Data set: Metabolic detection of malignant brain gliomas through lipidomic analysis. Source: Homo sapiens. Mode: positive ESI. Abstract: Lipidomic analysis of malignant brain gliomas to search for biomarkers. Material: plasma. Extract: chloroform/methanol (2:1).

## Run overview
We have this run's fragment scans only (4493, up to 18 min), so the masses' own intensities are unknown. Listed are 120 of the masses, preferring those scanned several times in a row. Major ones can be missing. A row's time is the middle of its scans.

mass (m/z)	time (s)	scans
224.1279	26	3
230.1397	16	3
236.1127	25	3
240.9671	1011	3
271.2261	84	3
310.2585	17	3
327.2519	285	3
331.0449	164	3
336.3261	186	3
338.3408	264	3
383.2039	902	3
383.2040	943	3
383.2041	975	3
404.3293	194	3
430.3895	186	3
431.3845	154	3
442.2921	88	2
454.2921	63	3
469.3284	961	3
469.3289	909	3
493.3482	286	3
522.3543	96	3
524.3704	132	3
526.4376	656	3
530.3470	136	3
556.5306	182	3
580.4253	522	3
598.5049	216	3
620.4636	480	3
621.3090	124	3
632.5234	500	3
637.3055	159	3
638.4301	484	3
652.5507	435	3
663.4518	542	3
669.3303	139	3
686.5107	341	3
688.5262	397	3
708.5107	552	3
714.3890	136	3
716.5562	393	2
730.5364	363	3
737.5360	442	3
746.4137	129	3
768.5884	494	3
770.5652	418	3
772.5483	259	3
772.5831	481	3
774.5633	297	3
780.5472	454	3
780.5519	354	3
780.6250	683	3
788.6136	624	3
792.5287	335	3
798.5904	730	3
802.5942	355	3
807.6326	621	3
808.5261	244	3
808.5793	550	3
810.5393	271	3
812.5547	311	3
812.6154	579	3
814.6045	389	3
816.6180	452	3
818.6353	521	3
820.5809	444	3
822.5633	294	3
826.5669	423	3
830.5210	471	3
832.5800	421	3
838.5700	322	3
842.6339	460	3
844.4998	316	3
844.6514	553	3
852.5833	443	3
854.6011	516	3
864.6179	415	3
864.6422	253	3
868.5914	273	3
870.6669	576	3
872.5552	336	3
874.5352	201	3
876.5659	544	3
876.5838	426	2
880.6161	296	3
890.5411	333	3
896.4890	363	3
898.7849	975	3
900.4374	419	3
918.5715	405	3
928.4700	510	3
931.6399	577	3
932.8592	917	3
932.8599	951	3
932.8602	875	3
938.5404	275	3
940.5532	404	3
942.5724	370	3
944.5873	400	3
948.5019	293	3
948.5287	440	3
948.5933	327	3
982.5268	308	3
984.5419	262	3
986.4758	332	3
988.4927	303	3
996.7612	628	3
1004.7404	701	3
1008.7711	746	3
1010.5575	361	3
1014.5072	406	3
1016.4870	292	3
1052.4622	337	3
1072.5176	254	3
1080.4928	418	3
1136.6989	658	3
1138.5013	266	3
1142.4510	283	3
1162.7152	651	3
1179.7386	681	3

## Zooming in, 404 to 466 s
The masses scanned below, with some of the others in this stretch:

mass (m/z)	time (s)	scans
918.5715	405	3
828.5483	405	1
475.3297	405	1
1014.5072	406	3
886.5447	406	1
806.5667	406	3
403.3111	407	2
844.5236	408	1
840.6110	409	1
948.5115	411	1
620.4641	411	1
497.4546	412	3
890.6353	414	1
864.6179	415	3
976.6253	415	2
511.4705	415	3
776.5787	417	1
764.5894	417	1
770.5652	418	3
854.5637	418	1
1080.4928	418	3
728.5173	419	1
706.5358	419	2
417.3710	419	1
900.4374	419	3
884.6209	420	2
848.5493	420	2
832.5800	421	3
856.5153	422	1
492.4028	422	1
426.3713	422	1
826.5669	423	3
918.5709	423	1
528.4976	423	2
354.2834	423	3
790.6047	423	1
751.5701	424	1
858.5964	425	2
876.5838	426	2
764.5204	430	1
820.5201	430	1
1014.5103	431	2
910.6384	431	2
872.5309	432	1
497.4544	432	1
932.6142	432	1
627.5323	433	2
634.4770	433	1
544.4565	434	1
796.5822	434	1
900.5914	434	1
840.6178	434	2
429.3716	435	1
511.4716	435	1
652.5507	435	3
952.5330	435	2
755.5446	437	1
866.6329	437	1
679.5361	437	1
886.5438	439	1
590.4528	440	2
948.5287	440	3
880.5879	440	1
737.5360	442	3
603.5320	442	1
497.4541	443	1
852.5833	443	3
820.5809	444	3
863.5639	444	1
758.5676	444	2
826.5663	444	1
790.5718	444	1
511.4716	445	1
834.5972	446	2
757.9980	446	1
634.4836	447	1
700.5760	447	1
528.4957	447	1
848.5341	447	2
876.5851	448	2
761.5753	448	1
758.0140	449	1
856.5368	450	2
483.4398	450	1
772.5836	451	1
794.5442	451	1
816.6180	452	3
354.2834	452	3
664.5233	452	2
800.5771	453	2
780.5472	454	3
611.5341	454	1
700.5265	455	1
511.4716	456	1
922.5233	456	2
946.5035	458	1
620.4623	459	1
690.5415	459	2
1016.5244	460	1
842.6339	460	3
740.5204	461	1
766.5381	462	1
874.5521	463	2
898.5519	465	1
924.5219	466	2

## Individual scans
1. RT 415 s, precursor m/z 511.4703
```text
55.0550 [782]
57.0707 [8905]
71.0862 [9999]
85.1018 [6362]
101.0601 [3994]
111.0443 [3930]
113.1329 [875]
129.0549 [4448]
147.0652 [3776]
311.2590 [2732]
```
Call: Ion formula C32H63O4+; adduct and structure open. Estimated probability 0.98.
Peak formulas, by exact mass: m/z 311.2590 C19H35O3+; m/z 147.0652 C6H11O4+; m/z 129.0549 C6H9O3+; m/z 113.1329 C8H17+; m/z 111.0443 C6H7O2+; m/z 101.0601 C5H9O2+; m/z 85.1018 C6H13+; m/z 71.0862 C5H11+; m/z 57.0707 C4H9+; m/z 55.0550 C4H7+

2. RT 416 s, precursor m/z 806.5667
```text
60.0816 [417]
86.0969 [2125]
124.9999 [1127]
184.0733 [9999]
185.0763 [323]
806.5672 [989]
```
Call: PC 38:6, C46H80NO8P, [M+H]+; phosphatidylcholine by its class-specific fragments. Only the total of carbons and double bonds is known.
Peak formulas, by exact mass: m/z 806.5672 C46H81NO8P+ precursor; m/z 184.0733 C5H15NO4P+; m/z 124.9999 C2H6O4P+; m/z 86.0969 C5H12N+; m/z 60.0816 C3H10N+

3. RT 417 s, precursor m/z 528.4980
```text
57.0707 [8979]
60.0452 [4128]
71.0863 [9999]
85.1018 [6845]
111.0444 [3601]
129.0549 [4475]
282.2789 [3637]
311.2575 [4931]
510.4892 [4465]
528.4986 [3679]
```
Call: Ion formula C32H66NO4+; adduct and structure open. Estimated probability 1.00. Likely class: Fatty Acyls.
Peak formulas, by exact mass: m/z 528.4986 C32H66NO4+ precursor; m/z 510.4892 C32H64NO3+ loss of H2O; m/z 282.2789 C18H36NO+; m/z 129.0549 C6H9O3+; m/z 111.0444 C6H7O2+; m/z 85.1018 C6H13+; m/z 71.0863 C5H11+; m/z 57.0707 C4H9+

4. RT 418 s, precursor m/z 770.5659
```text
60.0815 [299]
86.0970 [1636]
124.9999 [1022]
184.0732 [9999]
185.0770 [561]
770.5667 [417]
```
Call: Ion formula C43H81NO8P+; adduct and structure open. Estimated probability 1.00. Likely class: Glycerophospholipids.
Peak formulas, by exact mass: m/z 770.5667 C43H81NO8P+ precursor; m/z 184.0732 C5H15NO4P+; m/z 124.9999 C2H6O4P+; m/z 86.0970 C5H12N+

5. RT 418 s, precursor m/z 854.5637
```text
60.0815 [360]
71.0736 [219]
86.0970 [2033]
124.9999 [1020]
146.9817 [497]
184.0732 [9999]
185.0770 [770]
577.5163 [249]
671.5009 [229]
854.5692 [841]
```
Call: Ion formula C48H82NNaO8P+; adduct and structure open. Estimated probability 0.92. Likely class: Glycerophospholipids. This ion alone may not settle the call.
Peak formulas, by exact mass: m/z 854.5692 C48H82NNaO8P+ precursor; m/z 146.9817 C2H5NaO4P+; m/z 86.0970 C5H12N+

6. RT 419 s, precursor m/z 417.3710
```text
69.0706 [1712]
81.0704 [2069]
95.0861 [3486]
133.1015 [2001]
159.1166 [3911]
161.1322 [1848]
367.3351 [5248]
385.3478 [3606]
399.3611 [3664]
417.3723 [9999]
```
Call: Best ion formula, uncertain: C28H49O2+. Estimated probability 0.54.
Ranked candidates for C28H48O2 [M+H]+: COC1CCC2(C)C3CCC4(C)C(C(C)CCCC(C)C)CCC4C3CC3OC32C1 10%; COC1CCC2(C)C(=CCC3C2CCC2(C)C(C(C)CCCC(C)C)CCC32)C1O 4%; COCC12CCC(O)CC1=CCC1C2CCC2(C)C(C(C)CCCC(C)C)CCC12 3%; other 83%
Peak formulas, by exact mass: m/z 417.3723 C28H49O2+ precursor; m/z 399.3611 C28H47O+ loss of H2O; m/z 385.3478 C27H45O+ loss of CH4O; m/z 367.3351 C27H43+; m/z 161.1322 C12H17+; m/z 159.1166 C12H15+; m/z 133.1015 C10H13+; m/z 95.0861 C7H11+; m/z 81.0704 C6H9+; m/z 69.0706 C5H9+

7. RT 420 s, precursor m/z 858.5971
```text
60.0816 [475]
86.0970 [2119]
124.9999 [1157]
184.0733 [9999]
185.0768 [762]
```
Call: Lipid: PC 42:8 (C50H84NO8P, [M+H]+).
Peak formulas, by exact mass: m/z 184.0733 C5H15NO4P+; m/z 124.9999 C2H6O4P+; m/z 86.0970 C5H12N+; m/z 60.0816 C3H10N+

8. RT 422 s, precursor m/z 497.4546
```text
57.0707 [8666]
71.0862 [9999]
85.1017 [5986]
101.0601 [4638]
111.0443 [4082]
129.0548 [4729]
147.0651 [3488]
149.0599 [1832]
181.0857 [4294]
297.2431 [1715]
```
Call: Best ion formula, uncertain: C31H61O4+. Estimated probability 0.74.
Peak formulas, by exact mass: m/z 297.2431 C18H33O3+; m/z 147.0651 C6H11O4+; m/z 129.0548 C6H9O3+; m/z 111.0443 C6H7O2+; m/z 101.0601 C5H9O2+; m/z 85.1017 C6H13+; m/z 71.0862 C5H11+; m/z 57.0707 C4H9+

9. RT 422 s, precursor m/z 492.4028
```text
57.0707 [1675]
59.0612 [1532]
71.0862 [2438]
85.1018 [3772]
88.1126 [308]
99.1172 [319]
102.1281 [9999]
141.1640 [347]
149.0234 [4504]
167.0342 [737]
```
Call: Ion formula C30H54NO4+; adduct and structure open. Estimated probability 0.97. Likely class: Benzene and substituted derivatives.
Peak formulas, by exact mass: m/z 167.0342 C8H7O4+; m/z 149.0234 C8H5O3+; m/z 85.1018 C6H13+; m/z 71.0862 C5H11+; m/z 57.0707 C4H9+

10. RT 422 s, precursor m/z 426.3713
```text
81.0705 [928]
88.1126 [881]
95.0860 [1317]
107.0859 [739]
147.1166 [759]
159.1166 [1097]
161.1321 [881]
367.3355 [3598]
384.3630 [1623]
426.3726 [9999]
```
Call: Best ion formula, uncertain: C29H48NO+. Estimated probability 0.76. Likely class: Steroids and steroid derivatives.
Ranked candidates: CC(=O)NC1CCC2(C)C(=CC=C3C2CCC2(C)C3CCC2C(C)CCCC(C)C)C1 as [M+H]+ 7%; CC(=O)NC1CC2C3CCC(C(C)CCCC(C)C)C3(C)CCC2C2(C)CCC(O)CC12O as [M+H-2H2O]+ 4%; other 89%
Peak formulas, by exact mass: m/z 426.3726 C29H48NO+ precursor; m/z 384.3630 C27H46N+ loss of C2H2O; m/z 367.3355 C27H43+ loss of C2H5NO; m/z 161.1321 C12H17+; m/z 159.1166 C12H15+; m/z 147.1166 C11H15+; m/z 107.0859 C8H11+; m/z 95.0860 C7H11+; m/z 88.1126 C5H14N+; m/z 81.0705 C6H9+

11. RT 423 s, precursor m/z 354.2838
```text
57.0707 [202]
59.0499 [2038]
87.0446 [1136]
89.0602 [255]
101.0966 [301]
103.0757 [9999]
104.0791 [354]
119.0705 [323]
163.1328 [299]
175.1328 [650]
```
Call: Ion C17H40NO6+, likely [M+NH4]+ of C17H36O6; structure open. Estimated probability 0.95. Likely class: Organooxygen compounds.
Ranked candidates for C17H36O6 [M+NH4]+: CCCCOCCOCCOCOCCOCCOCCCC 42%; other 58%
Peak formulas, by exact mass: m/z 175.1328 C9H19O3+; m/z 103.0757 C5H11O2+; m/z 87.0446 C4H7O2+; m/z 59.0499 C3H7O+

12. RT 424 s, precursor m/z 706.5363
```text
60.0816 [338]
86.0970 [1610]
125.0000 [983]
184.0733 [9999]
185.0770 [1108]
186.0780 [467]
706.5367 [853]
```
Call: [M+H]+ of PC 30:0, C38H76NO8P (rule-based lipid annotation). Only the total of carbons and double bonds is known.
Peak formulas, by exact mass: m/z 706.5367 C38H77NO8P+ precursor; m/z 184.0733 C5H15NO4P+; m/z 125.0000 C2H6O4P+; m/z 86.0970 C5H12N+

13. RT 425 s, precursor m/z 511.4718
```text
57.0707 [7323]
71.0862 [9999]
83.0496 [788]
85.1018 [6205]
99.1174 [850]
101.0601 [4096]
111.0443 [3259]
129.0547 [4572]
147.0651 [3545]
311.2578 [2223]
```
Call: Ion formula C32H63O4+; adduct and structure open. Estimated probability 0.99.
Peak formulas, by exact mass: m/z 311.2578 C19H35O3+; m/z 147.0651 C6H11O4+; m/z 129.0547 C6H9O3+; m/z 111.0443 C6H7O2+; m/z 101.0601 C5H9O2+; m/z 99.1174 C7H15+; m/z 85.1018 C6H13+; m/z 83.0496 C5H7O+; m/z 71.0862 C5H11+; m/z 57.0707 C4H9+

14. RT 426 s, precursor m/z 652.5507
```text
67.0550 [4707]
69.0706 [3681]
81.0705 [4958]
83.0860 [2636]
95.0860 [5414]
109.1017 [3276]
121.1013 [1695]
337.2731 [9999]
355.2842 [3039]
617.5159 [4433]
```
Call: Ion formula C39H74NO6+; adduct and structure open. Estimated probability 0.96. Likely class: Glycerolipids.
Peak formulas, by exact mass: m/z 617.5159 C39H69O5+ loss of H2O + NH3; m/z 355.2842 C21H39O4+; m/z 337.2731 C21H37O3+; m/z 121.1013 C9H13+; m/z 109.1017 C8H13+; m/z 95.0860 C7H11+; m/z 83.0860 C6H11+; m/z 81.0705 C6H9+; m/z 69.0706 C5H9+; m/z 67.0550 C5H7+

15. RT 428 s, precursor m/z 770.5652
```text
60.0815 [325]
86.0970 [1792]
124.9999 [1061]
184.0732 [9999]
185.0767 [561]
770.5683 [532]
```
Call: Ion formula C43H81NO8P+; adduct and structure open. Estimated probability 1.00. Likely class: Glycerophospholipids.
Peak formulas, by exact mass: m/z 770.5683 C43H81NO8P+ precursor; m/z 184.0732 C5H15NO4P+; m/z 124.9999 C2H6O4P+; m/z 86.0970 C5H12N+

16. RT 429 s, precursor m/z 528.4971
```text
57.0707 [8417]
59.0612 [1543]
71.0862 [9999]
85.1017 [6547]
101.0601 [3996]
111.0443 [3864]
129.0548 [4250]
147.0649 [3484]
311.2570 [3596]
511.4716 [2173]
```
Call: Ion C32H66NO4+, likely [M+NH4]+ of C32H62O4; structure open. Estimated probability 0.99. Likely class: Fatty Acyls.
Ranked candidates for C32H62O4 [M+NH4]+: bis(11-methyldodecyl) hexanedioate, CC(C)CCCCCCCCCCOC(=O)CCCCC(=O)OCCCCCCCCCCC(C)C 23%; ditridecyl hexanedioate, CCCCCCCCCCCCCOC(=O)CCCCC(=O)OCCCCCCCCCCCCC 6%; bis(3-butylnonyl) hexanedioate, CCCCCCC(CCCC)CCOC(=O)CCCCC(=O)OCCC(CCCC)CCCCCC 5%; other 66%
Peak formulas, by exact mass: m/z 511.4716 C32H63O4+ loss of NH3; m/z 147.0649 C6H11O4+; m/z 129.0548 C6H9O3+; m/z 111.0443 C6H7O2+; m/z 101.0601 C5H9O2+; m/z 85.1017 C6H13+; m/z 71.0862 C5H11+; m/z 57.0707 C4H9+

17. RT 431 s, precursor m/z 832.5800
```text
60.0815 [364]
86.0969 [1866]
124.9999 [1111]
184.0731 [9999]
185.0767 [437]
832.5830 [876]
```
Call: [M+H]+ of PC 40:7, C48H82NO8P (rule-based lipid annotation). Sum composition; the individual chains are not resolved.
Peak formulas, by exact mass: m/z 832.5830 C48H83NO8P+ precursor; m/z 184.0731 C5H15NO4P+; m/z 124.9999 C2H6O4P+; m/z 86.0969 C5H12N+

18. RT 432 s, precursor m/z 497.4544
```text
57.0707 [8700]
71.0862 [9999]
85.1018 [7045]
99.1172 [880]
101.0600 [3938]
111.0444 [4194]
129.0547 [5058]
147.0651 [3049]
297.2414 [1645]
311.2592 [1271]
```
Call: Ion formula C31H61O4+; adduct and structure open. Estimated probability 0.99. Likely class: Fatty Acyls.
Peak formulas, by exact mass: m/z 311.2592 C19H35O3+ loss of C12H26O; m/z 147.0651 C6H11O4+; m/z 129.0547 C6H9O3+; m/z 111.0444 C6H7O2+; m/z 101.0600 C5H9O2+; m/z 99.1172 C7H15+; m/z 85.1018 C6H13+; m/z 71.0862 C5H11+; m/z 57.0707 C4H9+

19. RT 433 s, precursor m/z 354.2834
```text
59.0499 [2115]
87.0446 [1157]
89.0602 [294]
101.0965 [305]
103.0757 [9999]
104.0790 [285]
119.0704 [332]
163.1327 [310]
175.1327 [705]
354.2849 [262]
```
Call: Ion C17H40NO6+, likely [M+NH4]+ of C17H36O6; structure open. Estimated probability 0.95. Likely class: Organooxygen compounds.
Ranked candidates for C17H36O6 [M+NH4]+: CCCCOCCOCCOCOCCOCCOCCCC 42%; other 58%
Peak formulas, by exact mass: m/z 354.2849 C17H40NO6+ precursor; m/z 175.1327 C9H19O3+; m/z 103.0757 C5H11O2+; m/z 87.0446 C4H7O2+; m/z 59.0499 C3H7O+

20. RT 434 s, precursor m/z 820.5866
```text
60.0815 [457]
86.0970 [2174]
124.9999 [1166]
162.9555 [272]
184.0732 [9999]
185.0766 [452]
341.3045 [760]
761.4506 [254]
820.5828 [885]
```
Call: Ion formula C47H83NO8P+; adduct and structure open. Estimated probability 0.99. Likely class: Glycerophospholipids.
Peak formulas, by exact mass: m/z 820.5828 C47H83NO8P+ precursor; m/z 341.3045 C21H41O3+; m/z 184.0732 C5H15NO4P+; m/z 124.9999 C2H6O4P+; m/z 86.0970 C5H12N+; m/z 60.0815 C3H10N+

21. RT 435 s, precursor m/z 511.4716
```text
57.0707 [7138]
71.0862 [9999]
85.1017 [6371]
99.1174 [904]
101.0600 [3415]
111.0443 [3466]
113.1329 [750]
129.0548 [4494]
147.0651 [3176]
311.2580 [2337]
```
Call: Ion formula C32H63O4+; adduct and structure open. Estimated probability 0.98. Likely class: Fatty Acyls.
Peak formulas, by exact mass: m/z 311.2580 C19H35O3+; m/z 147.0651 C6H11O4+; m/z 129.0548 C6H9O3+; m/z 113.1329 C8H17+; m/z 111.0443 C6H7O2+; m/z 101.0600 C5H9O2+; m/z 99.1174 C7H15+; m/z 85.1017 C6H13+; m/z 71.0862 C5H11+; m/z 57.0707 C4H9+

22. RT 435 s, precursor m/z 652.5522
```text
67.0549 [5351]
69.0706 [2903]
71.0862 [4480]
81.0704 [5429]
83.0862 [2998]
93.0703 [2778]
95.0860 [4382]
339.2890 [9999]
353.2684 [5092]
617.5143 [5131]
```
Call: Ion formula C39H74NO6+; adduct and structure open. Estimated probability 1.00. Likely class: Glycerolipids.
Peak formulas, by exact mass: m/z 617.5143 C39H69O5+ loss of H2O + NH3; m/z 353.2684 C21H37O4+; m/z 339.2890 C21H39O3+; m/z 95.0860 C7H11+; m/z 93.0703 C7H9+; m/z 83.0862 C6H11+; m/z 81.0704 C6H9+; m/z 71.0862 C5H11+; m/z 69.0706 C5H9+; m/z 67.0549 C5H7+

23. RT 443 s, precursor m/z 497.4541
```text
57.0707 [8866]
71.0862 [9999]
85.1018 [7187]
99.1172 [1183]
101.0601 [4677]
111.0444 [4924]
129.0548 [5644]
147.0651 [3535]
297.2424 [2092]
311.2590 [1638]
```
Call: Ion formula C31H61O4+; adduct and structure open. Estimated probability 0.99.
Peak formulas, by exact mass: m/z 311.2590 C19H35O3+ loss of C12H26O; m/z 297.2424 C18H33O3+; m/z 147.0651 C6H11O4+; m/z 129.0548 C6H9O3+; m/z 111.0444 C6H7O2+; m/z 101.0601 C5H9O2+; m/z 99.1172 C7H15+; m/z 85.1018 C6H13+; m/z 71.0862 C5H11+; m/z 57.0707 C4H9+

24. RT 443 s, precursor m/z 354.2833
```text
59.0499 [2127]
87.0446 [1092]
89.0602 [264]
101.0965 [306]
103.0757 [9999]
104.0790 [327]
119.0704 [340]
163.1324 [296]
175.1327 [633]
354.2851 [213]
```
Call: Ion C17H40NO6+, likely [M+NH4]+ of C17H36O6; structure open. Estimated probability 0.95. Likely class: Organooxygen compounds.
Ranked candidates for C17H36O6 [M+NH4]+: CCCCOCCOCCOCOCCOCCOCCCC 42%; other 58%
Peak formulas, by exact mass: m/z 354.2851 C17H40NO6+ precursor; m/z 175.1327 C9H19O3+; m/z 103.0757 C5H11O2+; m/z 87.0446 C4H7O2+; m/z 59.0499 C3H7O+

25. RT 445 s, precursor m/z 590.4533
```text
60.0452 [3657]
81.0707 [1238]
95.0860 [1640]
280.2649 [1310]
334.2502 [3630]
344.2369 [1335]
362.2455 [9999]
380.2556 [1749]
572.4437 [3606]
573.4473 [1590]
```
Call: Ion C32H65NO6P+; neutral C32H64NO6P, RDBE 2; structure open.
Peak formulas, by exact mass: m/z 572.4437 C32H63NO5P+ loss of H2O; m/z 380.2556 C18H39NO5P+; m/z 362.2455 C18H37NO4P+; m/z 344.2369 C18H35NO3P+; m/z 334.2502 C17H37NO3P+; m/z 280.2649 C18H34NO+; m/z 95.0860 C7H11+; m/z 81.0707 C6H9+; m/z 60.0452 C2H6NO+

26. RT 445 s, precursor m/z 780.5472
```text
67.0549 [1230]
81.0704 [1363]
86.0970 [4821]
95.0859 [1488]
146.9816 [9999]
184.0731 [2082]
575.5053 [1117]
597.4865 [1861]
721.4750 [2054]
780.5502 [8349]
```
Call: Ion formula C42H80NNaO8P+; adduct and structure open. Estimated probability 0.99. Likely class: Glycerophospholipids.
Peak formulas, by exact mass: m/z 780.5502 C42H80NNaO8P+ precursor; m/z 146.9816 C2H5NaO4P+; m/z 95.0859 C7H11+; m/z 86.0970 C5H12N+; m/z 81.0704 C6H9+; m/z 67.0549 C5H7+

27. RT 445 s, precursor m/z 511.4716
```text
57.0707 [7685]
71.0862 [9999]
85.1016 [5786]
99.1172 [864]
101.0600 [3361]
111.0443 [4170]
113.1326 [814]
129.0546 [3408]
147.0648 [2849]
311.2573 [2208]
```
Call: Ion formula C32H63O4+; adduct and structure open. Estimated probability 0.98. Likely class: Fatty Acyls.
Peak formulas, by exact mass: m/z 311.2573 C19H35O3+; m/z 147.0648 C6H11O4+; m/z 129.0546 C6H9O3+; m/z 113.1326 C8H17+; m/z 111.0443 C6H7O2+; m/z 101.0600 C5H9O2+; m/z 99.1172 C7H15+; m/z 85.1016 C6H13+; m/z 71.0862 C5H11+; m/z 57.0707 C4H9+

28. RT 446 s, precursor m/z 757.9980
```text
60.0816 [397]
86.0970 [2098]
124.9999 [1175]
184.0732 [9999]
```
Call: By mass alone: 86.0970 C5H12N+. Formula candidates: C28H18NNaO21P+, score 0.09. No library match.

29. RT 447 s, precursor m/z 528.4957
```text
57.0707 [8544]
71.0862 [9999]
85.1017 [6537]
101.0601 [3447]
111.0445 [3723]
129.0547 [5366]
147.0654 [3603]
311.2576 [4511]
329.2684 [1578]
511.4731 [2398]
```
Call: Ion C32H66NO4+, likely [M+NH4]+ of C32H62O4; structure open. Estimated probability 0.99. Likely class: Fatty Acyls.
Ranked candidates for C32H62O4 [M+NH4]+: bis(11-methyldodecyl) hexanedioate, CC(C)CCCCCCCCCCOC(=O)CCCCC(=O)OCCCCCCCCCCC(C)C 23%; ditridecyl hexanedioate, CCCCCCCCCCCCCOC(=O)CCCCC(=O)OCCCCCCCCCCCCC 6%; bis(3-butylnonyl) hexanedioate, CCCCCCC(CCCC)CCOC(=O)CCCCC(=O)OCCC(CCCC)CCCCCC 5%; other 66%
Peak formulas, by exact mass: m/z 511.4731 C32H63O4+ loss of NH3; m/z 329.2684 C19H37O4+ loss of C13H29N; m/z 147.0654 C6H11O4+; m/z 129.0547 C6H9O3+; m/z 111.0445 C6H7O2+; m/z 101.0601 C5H9O2+; m/z 85.1017 C6H13+; m/z 71.0862 C5H11+; m/z 57.0707 C4H9+

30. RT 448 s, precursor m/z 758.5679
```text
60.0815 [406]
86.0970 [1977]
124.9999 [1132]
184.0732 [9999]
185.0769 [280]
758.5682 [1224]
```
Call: [M+H]+ of PC 34:2, C42H80NO8P (rule-based lipid annotation).
Peak formulas, by exact mass: m/z 758.5682 C42H81NO8P+ precursor; m/z 184.0732 C5H15NO4P+; m/z 124.9999 C2H6O4P+; m/z 86.0970 C5H12N+; m/z 60.0815 C3H10N+

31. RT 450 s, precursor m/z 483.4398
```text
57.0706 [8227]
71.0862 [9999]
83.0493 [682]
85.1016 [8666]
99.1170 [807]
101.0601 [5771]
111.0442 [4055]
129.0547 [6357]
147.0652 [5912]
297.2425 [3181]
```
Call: Ion C30H59O4+, likely [M+H]+ of C30H58O4; structure open. Estimated probability 0.98. Likely class: Fatty Acyls.
Ranked candidates for C30H58O4 [M+H]+: bis(10-methylundecyl) hexanedioate, CC(C)CCCCCCCCCOC(=O)CCCCC(=O)OCCCCCCCCCC(C)C 24%; didodecyl hexanedioate, CCCCCCCCCCCCOC(=O)CCCCC(=O)OCCCCCCCCCCCC 9%; bis(2-ethyldecyl) hexanedioate, CCCCCCCCC(CC)COC(=O)CCCCC(=O)OCC(CC)CCCCCCCC 5%; bis(2-butyloctyl) hexanedioate, CCCCCCC(CCCC)COC(=O)CCCCC(=O)OCC(CCCC)CCCCCC 4%; other 58%
Peak formulas, by exact mass: m/z 297.2425 C18H33O3+ loss of C12H26O; m/z 147.0652 C6H11O4+; m/z 129.0547 C6H9O3+; m/z 111.0442 C6H7O2+; m/z 101.0601 C5H9O2+; m/z 99.1170 C7H15+; m/z 85.1016 C6H13+; m/z 83.0493 C5H7O+; m/z 71.0862 C5H11+; m/z 57.0706 C4H9+

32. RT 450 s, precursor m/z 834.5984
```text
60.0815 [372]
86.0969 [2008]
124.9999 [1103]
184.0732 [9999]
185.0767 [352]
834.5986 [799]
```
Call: PC 40:6, C48H84NO8P, [M+H]+; phosphatidylcholine by its class-specific fragments. Only the total of carbons and double bonds is known.
Peak formulas, by exact mass: m/z 834.5986 C48H85NO8P+ precursor; m/z 184.0732 C5H15NO4P+; m/z 124.9999 C2H6O4P+; m/z 86.0969 C5H12N+

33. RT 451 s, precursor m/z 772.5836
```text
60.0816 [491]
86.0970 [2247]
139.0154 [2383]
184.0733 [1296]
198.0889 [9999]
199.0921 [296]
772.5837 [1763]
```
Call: Ion formula C43H83NO8P+; adduct and structure open. Estimated probability 0.99.
Ranked candidates for C43H83NO8P [M]+: CCCCCC=CCC=CCCCCCCCC(=O)OC(COC(=O)CCCCCCCCCCCCCCC)COP(=O)(OC)OCC[N+](C)(C)C (in silico) 16%; other 84%
Peak formulas, by exact mass: m/z 772.5837 C43H83NO8P+ precursor; m/z 198.0889 C6H17NO4P+; m/z 184.0733 C5H15NO4P+; m/z 139.0154 C3H8O4P+; m/z 86.0970 C5H12N+; m/z 60.0816 C3H10N+

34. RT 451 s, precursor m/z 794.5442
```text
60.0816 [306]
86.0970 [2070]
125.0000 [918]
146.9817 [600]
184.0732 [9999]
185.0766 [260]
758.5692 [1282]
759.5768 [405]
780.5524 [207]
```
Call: Best ion formula, uncertain: C43H82KNO7P+.
Peak formulas, by exact mass: m/z 86.0970 C5H12N+

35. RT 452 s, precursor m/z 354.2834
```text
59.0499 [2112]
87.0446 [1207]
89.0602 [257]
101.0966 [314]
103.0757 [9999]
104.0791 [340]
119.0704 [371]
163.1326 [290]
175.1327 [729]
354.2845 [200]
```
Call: Ion C17H40NO6+, likely [M+NH4]+ of C17H36O6; structure open. Estimated probability 0.95. Likely class: Organooxygen compounds.
Ranked candidates for C17H36O6 [M+NH4]+: CCCCOCCOCCOCOCCOCCOCCCC 42%; other 58%
Peak formulas, by exact mass: m/z 354.2845 C17H40NO6+ precursor; m/z 175.1327 C9H19O3+; m/z 103.0757 C5H11O2+; m/z 87.0446 C4H7O2+; m/z 59.0499 C3H7O+

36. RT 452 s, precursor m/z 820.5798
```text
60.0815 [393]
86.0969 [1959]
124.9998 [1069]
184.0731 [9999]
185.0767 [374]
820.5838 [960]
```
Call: Ion formula C47H83NO8P+; adduct and structure open. Estimated probability 0.99. Likely class: Glycerophospholipids.
Peak formulas, by exact mass: m/z 820.5838 C47H83NO8P+ precursor; m/z 184.0731 C5H15NO4P+; m/z 124.9998 C2H6O4P+; m/z 86.0969 C5H12N+

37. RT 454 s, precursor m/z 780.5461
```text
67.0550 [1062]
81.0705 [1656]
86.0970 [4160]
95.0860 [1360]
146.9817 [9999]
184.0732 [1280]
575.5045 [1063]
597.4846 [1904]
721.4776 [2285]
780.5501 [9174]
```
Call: Ion formula C42H80NNaO8P+; adduct and structure open. Estimated probability 0.96. Likely class: Glycerophospholipids.
Peak formulas, by exact mass: m/z 780.5501 C42H80NNaO8P+ precursor; m/z 721.4776 C39H71NaO8P+ loss of C3H9N; m/z 146.9817 C2H5NaO4P+; m/z 95.0860 C7H11+; m/z 86.0970 C5H12N+; m/z 81.0705 C6H9+; m/z 67.0550 C5H7+

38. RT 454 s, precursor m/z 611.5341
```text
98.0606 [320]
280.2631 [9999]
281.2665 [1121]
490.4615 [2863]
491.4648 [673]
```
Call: Formula candidates: C36H71N2O5+, score 0.79. If right, neutral C36H70N2O5, [M+H]+. Assuming C36H71N2O5+: fragment formulas: 490.4615 C32H60NO2+, 280.2631 C18H34NO+. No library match.

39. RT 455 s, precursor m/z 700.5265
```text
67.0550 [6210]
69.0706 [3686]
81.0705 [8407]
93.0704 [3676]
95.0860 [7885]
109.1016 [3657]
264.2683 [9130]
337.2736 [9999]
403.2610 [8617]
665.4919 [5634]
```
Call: Ion formula C39H75NO7P+; adduct and structure open. Estimated probability 0.92. Likely class: Glycerophospholipids.
Peak formulas, by exact mass: m/z 665.4919 C39H70O6P+ loss of H2O + NH3; m/z 403.2610 C21H40O5P+; m/z 337.2736 C21H37O3+; m/z 264.2683 C18H34N+; m/z 109.1016 C8H13+; m/z 95.0860 C7H11+; m/z 93.0704 C7H9+; m/z 81.0705 C6H9+; m/z 69.0706 C5H9+; m/z 67.0550 C5H7+

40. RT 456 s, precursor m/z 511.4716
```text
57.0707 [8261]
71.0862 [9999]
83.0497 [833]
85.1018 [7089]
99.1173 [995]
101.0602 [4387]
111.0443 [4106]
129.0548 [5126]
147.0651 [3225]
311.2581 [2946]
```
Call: Ion formula C32H63O4+; adduct and structure open. Estimated probability 0.98.
Peak formulas, by exact mass: m/z 311.2581 C19H35O3+; m/z 147.0651 C6H11O4+; m/z 129.0548 C6H9O3+; m/z 111.0443 C6H7O2+; m/z 101.0602 C5H9O2+; m/z 99.1173 C7H15+; m/z 85.1018 C6H13+; m/z 83.0497 C5H7O+; m/z 71.0862 C5H11+; m/z 57.0707 C4H9+

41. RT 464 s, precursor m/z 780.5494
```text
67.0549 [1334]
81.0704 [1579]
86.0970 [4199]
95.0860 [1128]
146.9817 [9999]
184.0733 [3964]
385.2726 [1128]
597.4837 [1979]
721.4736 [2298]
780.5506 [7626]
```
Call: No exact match. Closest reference: PC 34:1 ([M+Na]+ 782.5670), shifted by -2.0157 (-H2). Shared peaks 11, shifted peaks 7. So [M+Na]+ of C42H80NO8P. The link is tentative.
Peak formulas, by exact mass: m/z 780.5506 C42H80NNaO8P+ precursor; m/z 146.9817 C2H5NaO4P+; m/z 95.0860 C7H11+; m/z 86.0970 C5H12N+; m/z 81.0704 C6H9+

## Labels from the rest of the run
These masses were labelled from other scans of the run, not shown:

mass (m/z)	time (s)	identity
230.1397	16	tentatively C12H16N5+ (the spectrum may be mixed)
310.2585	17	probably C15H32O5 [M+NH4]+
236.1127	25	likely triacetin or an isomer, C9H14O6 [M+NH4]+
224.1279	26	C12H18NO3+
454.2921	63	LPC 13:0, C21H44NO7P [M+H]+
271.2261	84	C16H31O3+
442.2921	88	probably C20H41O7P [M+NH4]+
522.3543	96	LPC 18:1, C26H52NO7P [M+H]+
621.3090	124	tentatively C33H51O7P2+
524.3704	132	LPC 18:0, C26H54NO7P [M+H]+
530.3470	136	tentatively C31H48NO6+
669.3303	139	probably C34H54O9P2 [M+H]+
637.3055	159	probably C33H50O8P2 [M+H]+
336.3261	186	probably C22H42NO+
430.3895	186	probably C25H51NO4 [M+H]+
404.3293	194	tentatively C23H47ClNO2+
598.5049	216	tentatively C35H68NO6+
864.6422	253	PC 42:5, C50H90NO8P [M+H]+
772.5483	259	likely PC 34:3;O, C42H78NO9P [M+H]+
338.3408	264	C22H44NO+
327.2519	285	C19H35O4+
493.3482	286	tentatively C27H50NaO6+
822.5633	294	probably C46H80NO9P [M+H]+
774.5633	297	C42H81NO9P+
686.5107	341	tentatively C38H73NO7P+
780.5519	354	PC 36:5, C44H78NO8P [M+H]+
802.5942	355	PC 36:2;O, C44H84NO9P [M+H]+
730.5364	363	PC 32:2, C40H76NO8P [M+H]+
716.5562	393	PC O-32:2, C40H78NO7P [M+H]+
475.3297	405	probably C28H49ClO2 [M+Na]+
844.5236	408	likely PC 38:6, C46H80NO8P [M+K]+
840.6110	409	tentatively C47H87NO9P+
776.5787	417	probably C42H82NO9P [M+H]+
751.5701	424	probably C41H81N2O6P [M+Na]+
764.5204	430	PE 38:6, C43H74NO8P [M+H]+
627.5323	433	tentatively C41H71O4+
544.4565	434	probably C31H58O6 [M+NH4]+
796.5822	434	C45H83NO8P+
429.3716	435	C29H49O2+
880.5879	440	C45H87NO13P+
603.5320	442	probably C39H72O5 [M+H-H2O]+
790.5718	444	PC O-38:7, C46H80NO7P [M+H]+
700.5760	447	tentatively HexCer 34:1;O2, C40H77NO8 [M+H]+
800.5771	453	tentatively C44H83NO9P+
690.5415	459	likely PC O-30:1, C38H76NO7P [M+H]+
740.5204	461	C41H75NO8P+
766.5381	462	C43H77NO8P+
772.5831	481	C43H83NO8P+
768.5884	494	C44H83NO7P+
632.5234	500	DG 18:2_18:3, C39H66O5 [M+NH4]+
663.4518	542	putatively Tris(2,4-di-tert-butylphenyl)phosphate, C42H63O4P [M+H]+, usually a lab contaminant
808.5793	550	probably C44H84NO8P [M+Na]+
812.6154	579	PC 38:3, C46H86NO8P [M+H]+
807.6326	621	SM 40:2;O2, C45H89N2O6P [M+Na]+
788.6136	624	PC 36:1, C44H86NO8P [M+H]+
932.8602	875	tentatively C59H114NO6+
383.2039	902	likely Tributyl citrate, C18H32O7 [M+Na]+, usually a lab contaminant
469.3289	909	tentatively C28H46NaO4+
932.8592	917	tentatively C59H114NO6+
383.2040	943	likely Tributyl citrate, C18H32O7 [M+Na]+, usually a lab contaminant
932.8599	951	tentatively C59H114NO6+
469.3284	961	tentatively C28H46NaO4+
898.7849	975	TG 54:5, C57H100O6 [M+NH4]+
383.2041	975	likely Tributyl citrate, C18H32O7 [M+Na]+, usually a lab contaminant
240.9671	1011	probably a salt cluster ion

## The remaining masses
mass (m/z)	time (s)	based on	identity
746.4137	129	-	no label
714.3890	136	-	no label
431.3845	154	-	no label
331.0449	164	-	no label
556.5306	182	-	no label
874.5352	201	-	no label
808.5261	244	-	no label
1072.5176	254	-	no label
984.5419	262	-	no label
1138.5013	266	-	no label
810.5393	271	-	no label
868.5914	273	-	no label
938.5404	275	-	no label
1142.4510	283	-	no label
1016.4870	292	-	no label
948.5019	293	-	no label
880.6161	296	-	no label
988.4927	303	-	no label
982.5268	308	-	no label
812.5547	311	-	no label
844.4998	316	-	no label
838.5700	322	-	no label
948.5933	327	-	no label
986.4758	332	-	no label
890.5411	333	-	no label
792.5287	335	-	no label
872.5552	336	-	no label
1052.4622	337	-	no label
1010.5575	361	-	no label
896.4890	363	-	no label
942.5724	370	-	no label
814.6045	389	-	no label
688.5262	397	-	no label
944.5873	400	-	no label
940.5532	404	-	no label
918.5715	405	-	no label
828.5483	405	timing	probably [M+Na]+ of the molecule that gives 844.5236 (likely PC 38:6)
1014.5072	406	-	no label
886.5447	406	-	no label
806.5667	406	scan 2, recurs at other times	PC 38:6, C46H80NO8P [M+H]+ (perhaps background, or a peak's tail)
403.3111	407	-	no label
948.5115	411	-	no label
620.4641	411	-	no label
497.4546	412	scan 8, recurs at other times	tentatively C31H61O4+ (perhaps background, or a peak's tail)
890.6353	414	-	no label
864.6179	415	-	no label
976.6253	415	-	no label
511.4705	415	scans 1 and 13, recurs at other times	C32H63O4+ (perhaps background, or a peak's tail)
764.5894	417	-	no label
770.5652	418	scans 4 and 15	C43H81NO8P+
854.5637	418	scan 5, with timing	probably [M+Na]+ of the molecule that gives 832.5800 (PC 40:7)
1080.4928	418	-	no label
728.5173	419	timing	probably [M+Na]+ of the molecule that gives 706.5358 (PC 30:0)
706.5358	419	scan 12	PC 30:0, C38H76NO8P [M+H]+
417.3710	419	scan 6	tentatively C28H49O2+
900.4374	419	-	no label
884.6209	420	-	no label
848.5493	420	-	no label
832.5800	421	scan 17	PC 40:7, C48H82NO8P [M+H]+
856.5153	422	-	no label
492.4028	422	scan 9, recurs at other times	C30H54NO4+ (perhaps background, or a peak's tail)
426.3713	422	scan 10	tentatively C29H48NO+
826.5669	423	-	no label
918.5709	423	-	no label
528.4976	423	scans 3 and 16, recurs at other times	probably C32H62O4 [M+NH4]+ (perhaps background, or a peak's tail)
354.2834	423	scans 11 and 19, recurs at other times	probably C17H36O6 [M+NH4]+ (perhaps background, or a peak's tail)
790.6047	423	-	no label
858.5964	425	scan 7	PC 42:8, C50H84NO8P [M+H]+
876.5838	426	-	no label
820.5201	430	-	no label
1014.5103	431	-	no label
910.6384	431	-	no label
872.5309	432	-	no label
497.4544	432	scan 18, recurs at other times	C31H61O4+ (perhaps background, or a peak's tail)
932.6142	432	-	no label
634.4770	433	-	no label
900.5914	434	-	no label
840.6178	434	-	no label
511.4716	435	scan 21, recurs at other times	C32H63O4+ (perhaps background, or a peak's tail)
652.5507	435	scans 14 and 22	C39H74NO6+
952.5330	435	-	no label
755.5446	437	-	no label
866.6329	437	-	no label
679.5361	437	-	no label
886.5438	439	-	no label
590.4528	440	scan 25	C32H65NO6P+
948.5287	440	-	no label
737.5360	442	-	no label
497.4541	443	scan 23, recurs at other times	C31H61O4+ (perhaps background, or a peak's tail)
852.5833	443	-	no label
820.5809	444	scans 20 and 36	C47H83NO8P+
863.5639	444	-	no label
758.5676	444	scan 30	PC 34:2, C42H80NO8P [M+H]+
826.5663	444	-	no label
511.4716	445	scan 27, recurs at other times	C32H63O4+ (perhaps background, or a peak's tail)
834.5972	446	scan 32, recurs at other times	PC 40:6, C48H84NO8P [M+H]+ (perhaps background, or a peak's tail)
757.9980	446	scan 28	no label
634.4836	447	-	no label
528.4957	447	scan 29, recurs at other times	probably C32H62O4 [M+NH4]+ (perhaps background, or a peak's tail)
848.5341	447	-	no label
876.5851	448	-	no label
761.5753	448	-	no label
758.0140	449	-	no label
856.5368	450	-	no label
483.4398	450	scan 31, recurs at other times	probably C30H58O4 [M+H]+ (perhaps background, or a peak's tail)
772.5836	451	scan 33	C43H83NO8P+
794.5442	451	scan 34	tentatively C43H82KNO7P+
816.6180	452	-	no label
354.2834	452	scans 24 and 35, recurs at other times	probably C17H36O6 [M+NH4]+ (perhaps background, or a peak's tail)
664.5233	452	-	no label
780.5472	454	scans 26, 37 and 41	probably C42H80NO8P [M+Na]+
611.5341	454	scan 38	no label
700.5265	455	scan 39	C39H75NO7P+
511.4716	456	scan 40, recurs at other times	C32H63O4+ (perhaps background, or a peak's tail)
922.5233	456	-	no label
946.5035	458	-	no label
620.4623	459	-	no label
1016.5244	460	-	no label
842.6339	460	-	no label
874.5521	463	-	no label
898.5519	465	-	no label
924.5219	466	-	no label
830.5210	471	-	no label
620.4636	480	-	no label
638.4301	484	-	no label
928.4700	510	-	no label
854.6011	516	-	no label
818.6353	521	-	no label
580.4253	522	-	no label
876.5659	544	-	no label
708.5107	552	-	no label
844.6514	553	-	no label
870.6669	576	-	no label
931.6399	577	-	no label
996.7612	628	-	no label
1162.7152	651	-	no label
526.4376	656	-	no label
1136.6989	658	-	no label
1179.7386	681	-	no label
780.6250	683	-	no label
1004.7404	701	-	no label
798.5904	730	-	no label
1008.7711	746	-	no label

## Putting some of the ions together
- At 408 s, 2 masses probably come from one molecule, likely PC 38:6 (C46H80NO8P): 844.5236 [M+K]+ and 828.5483 [M+Na]+.
- At 419 s, 2 masses probably come from one molecule, PC 30:0 (C38H76NO8P): 706.5358 [M+H]+ and 728.5173 [M+Na]+.
- At 421 s, 2 masses probably come from one molecule, PC 40:7 (C48H82NO8P): 832.5800 [M+H]+ and 854.5637 [M+Na]+.